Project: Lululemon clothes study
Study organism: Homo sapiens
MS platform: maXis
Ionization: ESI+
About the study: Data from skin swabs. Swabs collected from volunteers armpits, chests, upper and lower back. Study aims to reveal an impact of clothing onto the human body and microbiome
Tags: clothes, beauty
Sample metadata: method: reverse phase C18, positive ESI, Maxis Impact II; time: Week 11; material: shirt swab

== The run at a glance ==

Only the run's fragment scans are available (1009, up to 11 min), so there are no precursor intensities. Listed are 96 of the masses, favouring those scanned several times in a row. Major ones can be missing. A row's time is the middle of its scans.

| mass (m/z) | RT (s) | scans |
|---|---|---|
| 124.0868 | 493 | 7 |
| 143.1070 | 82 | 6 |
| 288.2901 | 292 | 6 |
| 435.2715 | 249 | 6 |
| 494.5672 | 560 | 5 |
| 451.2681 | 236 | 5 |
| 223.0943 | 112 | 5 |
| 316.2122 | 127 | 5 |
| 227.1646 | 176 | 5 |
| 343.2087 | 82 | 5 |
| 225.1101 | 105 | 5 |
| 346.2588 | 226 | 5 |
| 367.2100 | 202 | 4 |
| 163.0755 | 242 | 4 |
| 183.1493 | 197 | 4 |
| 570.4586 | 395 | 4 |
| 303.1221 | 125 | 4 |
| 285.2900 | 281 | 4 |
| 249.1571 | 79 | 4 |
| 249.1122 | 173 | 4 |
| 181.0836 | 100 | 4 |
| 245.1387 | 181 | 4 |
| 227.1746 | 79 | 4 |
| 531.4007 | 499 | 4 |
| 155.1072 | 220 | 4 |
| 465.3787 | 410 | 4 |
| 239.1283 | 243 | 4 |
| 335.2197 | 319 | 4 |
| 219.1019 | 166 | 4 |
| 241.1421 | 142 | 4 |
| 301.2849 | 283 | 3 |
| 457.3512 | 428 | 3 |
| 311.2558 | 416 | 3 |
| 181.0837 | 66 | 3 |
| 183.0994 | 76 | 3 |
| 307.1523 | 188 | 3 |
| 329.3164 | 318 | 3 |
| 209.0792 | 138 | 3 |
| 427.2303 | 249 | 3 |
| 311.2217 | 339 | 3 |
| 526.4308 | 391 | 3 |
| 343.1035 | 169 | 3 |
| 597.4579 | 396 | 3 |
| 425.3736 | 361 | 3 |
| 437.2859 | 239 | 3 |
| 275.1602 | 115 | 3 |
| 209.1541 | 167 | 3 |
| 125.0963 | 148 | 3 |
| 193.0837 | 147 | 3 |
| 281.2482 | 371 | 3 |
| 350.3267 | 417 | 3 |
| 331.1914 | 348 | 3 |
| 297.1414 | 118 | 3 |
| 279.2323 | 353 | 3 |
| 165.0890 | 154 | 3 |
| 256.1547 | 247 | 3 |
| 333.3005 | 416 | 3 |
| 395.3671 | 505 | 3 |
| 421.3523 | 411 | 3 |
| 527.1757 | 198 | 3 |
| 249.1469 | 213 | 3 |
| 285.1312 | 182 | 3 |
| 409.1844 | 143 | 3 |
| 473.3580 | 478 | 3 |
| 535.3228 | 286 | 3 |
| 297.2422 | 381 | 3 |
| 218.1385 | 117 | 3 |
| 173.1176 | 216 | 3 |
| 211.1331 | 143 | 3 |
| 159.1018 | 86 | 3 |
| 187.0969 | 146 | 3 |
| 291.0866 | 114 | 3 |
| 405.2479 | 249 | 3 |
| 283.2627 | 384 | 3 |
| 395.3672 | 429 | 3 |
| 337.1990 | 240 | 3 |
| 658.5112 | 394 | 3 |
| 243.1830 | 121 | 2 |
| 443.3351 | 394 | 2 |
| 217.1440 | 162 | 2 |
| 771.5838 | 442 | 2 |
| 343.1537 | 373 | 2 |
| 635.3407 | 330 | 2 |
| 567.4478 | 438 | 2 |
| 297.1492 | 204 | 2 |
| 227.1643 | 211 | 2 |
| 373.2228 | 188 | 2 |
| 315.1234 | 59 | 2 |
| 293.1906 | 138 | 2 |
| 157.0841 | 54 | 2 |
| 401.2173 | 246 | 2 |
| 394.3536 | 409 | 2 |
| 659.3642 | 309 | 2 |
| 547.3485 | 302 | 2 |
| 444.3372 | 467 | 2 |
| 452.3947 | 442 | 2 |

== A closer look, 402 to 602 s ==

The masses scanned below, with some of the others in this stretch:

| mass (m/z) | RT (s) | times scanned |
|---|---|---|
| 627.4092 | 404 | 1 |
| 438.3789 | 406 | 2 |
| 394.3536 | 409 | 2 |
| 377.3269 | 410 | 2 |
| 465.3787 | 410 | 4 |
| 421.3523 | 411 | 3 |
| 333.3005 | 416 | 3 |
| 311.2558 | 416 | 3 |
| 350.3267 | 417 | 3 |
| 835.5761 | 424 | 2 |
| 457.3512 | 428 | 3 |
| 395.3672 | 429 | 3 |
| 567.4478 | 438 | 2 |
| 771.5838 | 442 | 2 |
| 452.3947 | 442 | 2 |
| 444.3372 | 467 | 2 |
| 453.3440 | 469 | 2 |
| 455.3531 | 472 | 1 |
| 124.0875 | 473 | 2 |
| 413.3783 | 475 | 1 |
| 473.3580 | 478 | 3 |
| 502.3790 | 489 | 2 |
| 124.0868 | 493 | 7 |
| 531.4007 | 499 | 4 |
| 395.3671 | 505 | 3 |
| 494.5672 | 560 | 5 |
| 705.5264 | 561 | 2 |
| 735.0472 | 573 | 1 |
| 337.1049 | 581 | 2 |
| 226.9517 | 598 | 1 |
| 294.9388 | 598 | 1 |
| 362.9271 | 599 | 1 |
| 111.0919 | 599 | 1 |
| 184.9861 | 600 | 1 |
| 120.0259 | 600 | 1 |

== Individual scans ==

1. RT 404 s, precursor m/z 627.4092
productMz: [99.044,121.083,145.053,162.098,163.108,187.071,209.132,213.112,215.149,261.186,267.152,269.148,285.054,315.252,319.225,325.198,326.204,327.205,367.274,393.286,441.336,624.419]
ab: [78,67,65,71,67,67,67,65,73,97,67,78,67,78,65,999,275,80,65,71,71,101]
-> C32H60NaO10+; most likely C16H30O5 as [2M+Na]+. No structure assigned. This ion alone may not settle the call.
Annotated peaks: m/z 99.044 C5H7O2+; m/z 163.108 C9H16NaO+; m/z 261.186 C17H25O2+; m/z 315.252 C18H35O4+; m/z 393.286 C20H41O7+; m/z 441.336 C29H45O3+

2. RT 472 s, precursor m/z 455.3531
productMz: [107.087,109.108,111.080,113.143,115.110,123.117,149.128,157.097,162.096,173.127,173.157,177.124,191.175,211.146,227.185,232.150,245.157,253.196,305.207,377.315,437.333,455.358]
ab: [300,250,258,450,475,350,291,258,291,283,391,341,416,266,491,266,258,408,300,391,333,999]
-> Best ion formula, uncertain: C30H47O3+. A better scan would help confirm this. Some main peaks are unassigned, so the spectrum may be mixed.

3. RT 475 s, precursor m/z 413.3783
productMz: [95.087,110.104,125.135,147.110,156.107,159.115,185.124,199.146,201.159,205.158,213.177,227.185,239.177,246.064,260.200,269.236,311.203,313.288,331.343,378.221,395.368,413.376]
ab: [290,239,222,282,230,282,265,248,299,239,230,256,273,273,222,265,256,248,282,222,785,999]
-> Best ion formula, uncertain: C29H49O+. Some main peaks are unassigned, so the spectrum may be mixed.

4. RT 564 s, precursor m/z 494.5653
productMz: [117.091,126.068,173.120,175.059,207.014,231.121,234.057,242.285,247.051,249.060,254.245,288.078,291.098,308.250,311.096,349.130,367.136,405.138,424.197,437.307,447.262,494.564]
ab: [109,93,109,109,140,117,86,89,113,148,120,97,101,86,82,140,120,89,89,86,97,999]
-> Best ion formula, uncertain: C34H72N+.

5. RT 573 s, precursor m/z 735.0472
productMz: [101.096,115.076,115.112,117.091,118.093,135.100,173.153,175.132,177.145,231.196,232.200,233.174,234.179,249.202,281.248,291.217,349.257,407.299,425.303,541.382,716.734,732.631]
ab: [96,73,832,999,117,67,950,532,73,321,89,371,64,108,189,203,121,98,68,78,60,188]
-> Small ions: 135.100 C6H15O3+.

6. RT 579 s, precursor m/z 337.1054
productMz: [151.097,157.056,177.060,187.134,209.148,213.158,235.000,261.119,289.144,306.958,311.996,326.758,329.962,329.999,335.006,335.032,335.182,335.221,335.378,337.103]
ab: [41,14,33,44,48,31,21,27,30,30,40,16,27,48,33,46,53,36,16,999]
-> Best ion formula, uncertain: C18H18NaO5+. This ion alone may not settle the call.

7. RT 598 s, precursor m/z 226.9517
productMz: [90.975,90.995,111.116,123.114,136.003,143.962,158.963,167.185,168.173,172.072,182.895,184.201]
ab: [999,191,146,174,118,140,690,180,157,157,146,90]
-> Likely salt cluster ion. A better scan would help confirm this.

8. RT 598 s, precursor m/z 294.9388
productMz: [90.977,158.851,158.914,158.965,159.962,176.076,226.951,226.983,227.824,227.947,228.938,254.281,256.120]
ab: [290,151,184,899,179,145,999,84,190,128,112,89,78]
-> Likely salt cluster ion.

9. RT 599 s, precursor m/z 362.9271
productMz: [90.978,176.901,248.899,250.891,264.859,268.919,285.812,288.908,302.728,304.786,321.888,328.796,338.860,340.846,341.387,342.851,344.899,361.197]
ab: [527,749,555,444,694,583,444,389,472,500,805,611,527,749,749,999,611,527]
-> Likely salt cluster ion. A better scan would help confirm this.

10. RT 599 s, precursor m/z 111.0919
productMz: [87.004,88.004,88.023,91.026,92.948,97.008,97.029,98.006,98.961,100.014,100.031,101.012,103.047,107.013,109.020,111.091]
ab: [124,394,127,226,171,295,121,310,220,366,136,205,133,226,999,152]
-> Best ion formula, uncertain: C6H11N2+. A better scan would help confirm this. Some main peaks are unassigned, so the spectrum may be mixed.

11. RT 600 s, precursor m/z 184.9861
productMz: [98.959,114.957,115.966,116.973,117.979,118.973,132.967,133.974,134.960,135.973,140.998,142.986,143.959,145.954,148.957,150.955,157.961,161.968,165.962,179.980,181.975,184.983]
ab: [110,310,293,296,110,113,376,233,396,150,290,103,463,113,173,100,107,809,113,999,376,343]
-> Likely inorganic or metal-containing ion. A better scan would help confirm this.

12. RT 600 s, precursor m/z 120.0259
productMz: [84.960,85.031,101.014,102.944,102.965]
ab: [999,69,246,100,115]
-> Likely inorganic or metal-containing ion.

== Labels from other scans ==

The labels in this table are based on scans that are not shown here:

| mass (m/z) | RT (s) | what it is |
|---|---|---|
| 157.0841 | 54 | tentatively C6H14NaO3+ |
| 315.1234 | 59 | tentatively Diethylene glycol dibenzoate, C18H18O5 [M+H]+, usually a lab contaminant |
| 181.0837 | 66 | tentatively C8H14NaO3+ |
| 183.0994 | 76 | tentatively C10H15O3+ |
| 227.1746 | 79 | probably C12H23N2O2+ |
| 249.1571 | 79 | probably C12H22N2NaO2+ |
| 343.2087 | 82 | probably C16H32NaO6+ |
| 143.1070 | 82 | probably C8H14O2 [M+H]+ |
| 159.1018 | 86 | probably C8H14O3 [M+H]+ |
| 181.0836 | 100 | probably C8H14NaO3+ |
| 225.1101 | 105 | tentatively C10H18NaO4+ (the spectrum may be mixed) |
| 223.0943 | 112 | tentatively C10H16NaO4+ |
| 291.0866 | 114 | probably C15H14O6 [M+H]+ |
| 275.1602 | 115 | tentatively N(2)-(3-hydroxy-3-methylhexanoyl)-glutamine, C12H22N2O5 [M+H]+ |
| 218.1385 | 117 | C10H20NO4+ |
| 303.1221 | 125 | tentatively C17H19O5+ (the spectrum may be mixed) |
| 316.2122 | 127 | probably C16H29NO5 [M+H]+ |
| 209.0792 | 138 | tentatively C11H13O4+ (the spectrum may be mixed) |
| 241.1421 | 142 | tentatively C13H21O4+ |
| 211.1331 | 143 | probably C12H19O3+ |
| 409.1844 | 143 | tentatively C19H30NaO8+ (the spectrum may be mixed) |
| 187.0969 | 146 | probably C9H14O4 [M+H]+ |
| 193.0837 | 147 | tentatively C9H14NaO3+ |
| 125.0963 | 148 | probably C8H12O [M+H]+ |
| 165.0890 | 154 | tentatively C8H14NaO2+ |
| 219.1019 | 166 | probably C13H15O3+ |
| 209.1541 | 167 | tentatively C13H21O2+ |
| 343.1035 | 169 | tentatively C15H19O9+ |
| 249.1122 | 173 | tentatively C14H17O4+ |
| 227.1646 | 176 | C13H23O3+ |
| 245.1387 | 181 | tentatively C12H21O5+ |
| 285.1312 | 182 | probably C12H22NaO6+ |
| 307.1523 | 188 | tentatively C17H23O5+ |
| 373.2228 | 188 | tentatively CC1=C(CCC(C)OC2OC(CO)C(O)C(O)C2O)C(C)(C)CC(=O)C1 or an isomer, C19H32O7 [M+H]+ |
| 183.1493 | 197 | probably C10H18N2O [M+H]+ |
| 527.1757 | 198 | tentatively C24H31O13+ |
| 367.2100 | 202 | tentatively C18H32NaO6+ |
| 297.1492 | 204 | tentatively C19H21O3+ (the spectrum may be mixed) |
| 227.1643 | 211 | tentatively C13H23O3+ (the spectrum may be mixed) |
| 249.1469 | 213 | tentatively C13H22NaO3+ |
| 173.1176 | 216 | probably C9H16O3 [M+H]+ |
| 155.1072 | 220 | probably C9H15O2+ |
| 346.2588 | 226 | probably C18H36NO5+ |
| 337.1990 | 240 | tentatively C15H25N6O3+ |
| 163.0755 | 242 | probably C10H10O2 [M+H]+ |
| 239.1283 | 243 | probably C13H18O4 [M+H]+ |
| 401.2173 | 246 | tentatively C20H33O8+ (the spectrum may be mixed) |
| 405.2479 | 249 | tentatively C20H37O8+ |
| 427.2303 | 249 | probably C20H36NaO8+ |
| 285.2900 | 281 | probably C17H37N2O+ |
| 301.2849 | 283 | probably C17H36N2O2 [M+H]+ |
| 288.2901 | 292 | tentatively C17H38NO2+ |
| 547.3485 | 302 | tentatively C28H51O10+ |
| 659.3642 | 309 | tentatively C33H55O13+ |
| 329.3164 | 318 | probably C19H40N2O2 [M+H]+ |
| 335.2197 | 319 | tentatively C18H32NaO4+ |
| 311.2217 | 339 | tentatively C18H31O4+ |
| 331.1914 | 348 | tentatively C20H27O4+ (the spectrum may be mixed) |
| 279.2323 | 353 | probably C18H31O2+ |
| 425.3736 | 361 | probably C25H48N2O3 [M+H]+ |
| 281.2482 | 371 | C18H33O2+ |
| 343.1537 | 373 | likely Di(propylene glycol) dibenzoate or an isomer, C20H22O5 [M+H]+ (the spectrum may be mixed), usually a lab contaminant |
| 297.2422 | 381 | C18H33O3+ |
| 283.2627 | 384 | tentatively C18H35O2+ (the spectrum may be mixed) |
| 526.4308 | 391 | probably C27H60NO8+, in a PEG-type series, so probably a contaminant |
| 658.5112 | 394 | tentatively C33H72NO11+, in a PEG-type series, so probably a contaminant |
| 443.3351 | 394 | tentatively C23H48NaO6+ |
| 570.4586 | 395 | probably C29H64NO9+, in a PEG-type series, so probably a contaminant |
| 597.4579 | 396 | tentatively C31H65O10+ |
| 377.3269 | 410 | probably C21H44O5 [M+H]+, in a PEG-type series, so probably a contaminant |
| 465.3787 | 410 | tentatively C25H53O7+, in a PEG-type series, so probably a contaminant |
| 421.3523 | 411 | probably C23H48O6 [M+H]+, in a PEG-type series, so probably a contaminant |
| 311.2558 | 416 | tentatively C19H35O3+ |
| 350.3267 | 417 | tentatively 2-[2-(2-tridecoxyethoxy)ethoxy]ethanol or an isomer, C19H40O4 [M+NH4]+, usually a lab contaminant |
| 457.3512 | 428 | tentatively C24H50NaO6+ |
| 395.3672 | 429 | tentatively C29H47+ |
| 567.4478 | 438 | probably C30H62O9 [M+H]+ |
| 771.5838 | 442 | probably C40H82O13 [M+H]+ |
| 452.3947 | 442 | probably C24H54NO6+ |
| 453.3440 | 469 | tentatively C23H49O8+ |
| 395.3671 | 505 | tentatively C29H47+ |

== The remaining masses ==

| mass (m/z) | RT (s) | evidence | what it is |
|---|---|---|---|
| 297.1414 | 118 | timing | probably [M+Na]+ of the molecule that gives 275.1602 (tentatively N(2)-(3-hydroxy-3-methylhexanoyl)-glutamine) |
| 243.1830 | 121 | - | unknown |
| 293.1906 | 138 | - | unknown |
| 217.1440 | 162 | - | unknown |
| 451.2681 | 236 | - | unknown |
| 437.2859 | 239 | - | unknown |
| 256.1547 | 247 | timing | probably [M+NH4]+ of the molecule that gives 239.1283 (C13H18O4) |
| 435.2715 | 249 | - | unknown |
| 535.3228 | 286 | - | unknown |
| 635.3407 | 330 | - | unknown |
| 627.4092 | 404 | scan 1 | probably C16H30O5 [2M+Na]+ |
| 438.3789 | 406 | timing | probably [M+NH4]+ of the molecule that gives 421.3523 (C23H48O6), in a PEG-type series, so probably a contaminant |
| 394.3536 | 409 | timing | probably [M+NH4]+ of the molecule that gives 377.3269 (C21H44O5), in a PEG-type series, so probably a contaminant |
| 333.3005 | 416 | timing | probably [M+H]+ of the molecule that gives 350.3267 (tentatively 2-[2-(2-tridecoxyethoxy)ethoxy]ethanol or an isomer), usually a lab contaminant |
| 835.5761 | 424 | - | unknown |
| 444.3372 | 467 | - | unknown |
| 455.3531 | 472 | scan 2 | tentatively C30H47O3+ (the spectrum may be mixed) |
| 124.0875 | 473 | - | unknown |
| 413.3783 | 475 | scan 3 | tentatively C29H49O+ (the spectrum may be mixed) |
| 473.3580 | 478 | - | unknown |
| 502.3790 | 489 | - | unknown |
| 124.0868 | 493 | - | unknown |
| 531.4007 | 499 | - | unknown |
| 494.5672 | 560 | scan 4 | tentatively C34H72N+ |
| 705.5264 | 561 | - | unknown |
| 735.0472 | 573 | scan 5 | unknown |
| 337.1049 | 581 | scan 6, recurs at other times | tentatively C18H18NaO5+ (perhaps background, or a peak's tail) |
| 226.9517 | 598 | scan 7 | probably a salt cluster ion |
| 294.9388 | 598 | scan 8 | probably a salt cluster ion |
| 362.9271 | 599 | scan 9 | probably a salt cluster ion |
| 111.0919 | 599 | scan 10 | tentatively C6H11N2+ (the spectrum may be mixed) |
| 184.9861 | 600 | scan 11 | probably an inorganic or metal-containing ion |
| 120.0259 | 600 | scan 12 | probably an inorganic or metal-containing ion |

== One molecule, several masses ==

- At 115 s, 2 masses probably come from one molecule, tentatively N(2)-(3-hydroxy-3-methylhexanoyl)-glutamine (C12H22N2O5): 275.1602 [M+H]+ and 297.1414 [M+Na]+.
- At 243 s, 2 masses probably come from one molecule, C13H18O4: 239.1283 [M+H]+ and 256.1547 [M+NH4]+.
- At 410 s, 2 masses probably come from one molecule, C21H44O5, in a PEG-type series, so probably a contaminant: 377.3269 [M+H]+ and 394.3536 [M+NH4]+.
- At 411 s, 2 masses probably come from one molecule, C23H48O6, in a PEG-type series, so probably a contaminant: 421.3523 [M+H]+ and 438.3789 [M+NH4]+.
- At 417 s, 2 masses probably come from one molecule, tentatively 2-[2-(2-tridecoxyethoxy)ethoxy]ethanol or an isomer (C19H40O4), usually a lab contaminant: 350.3267 [M+NH4]+ and 333.3005 [M+H]+.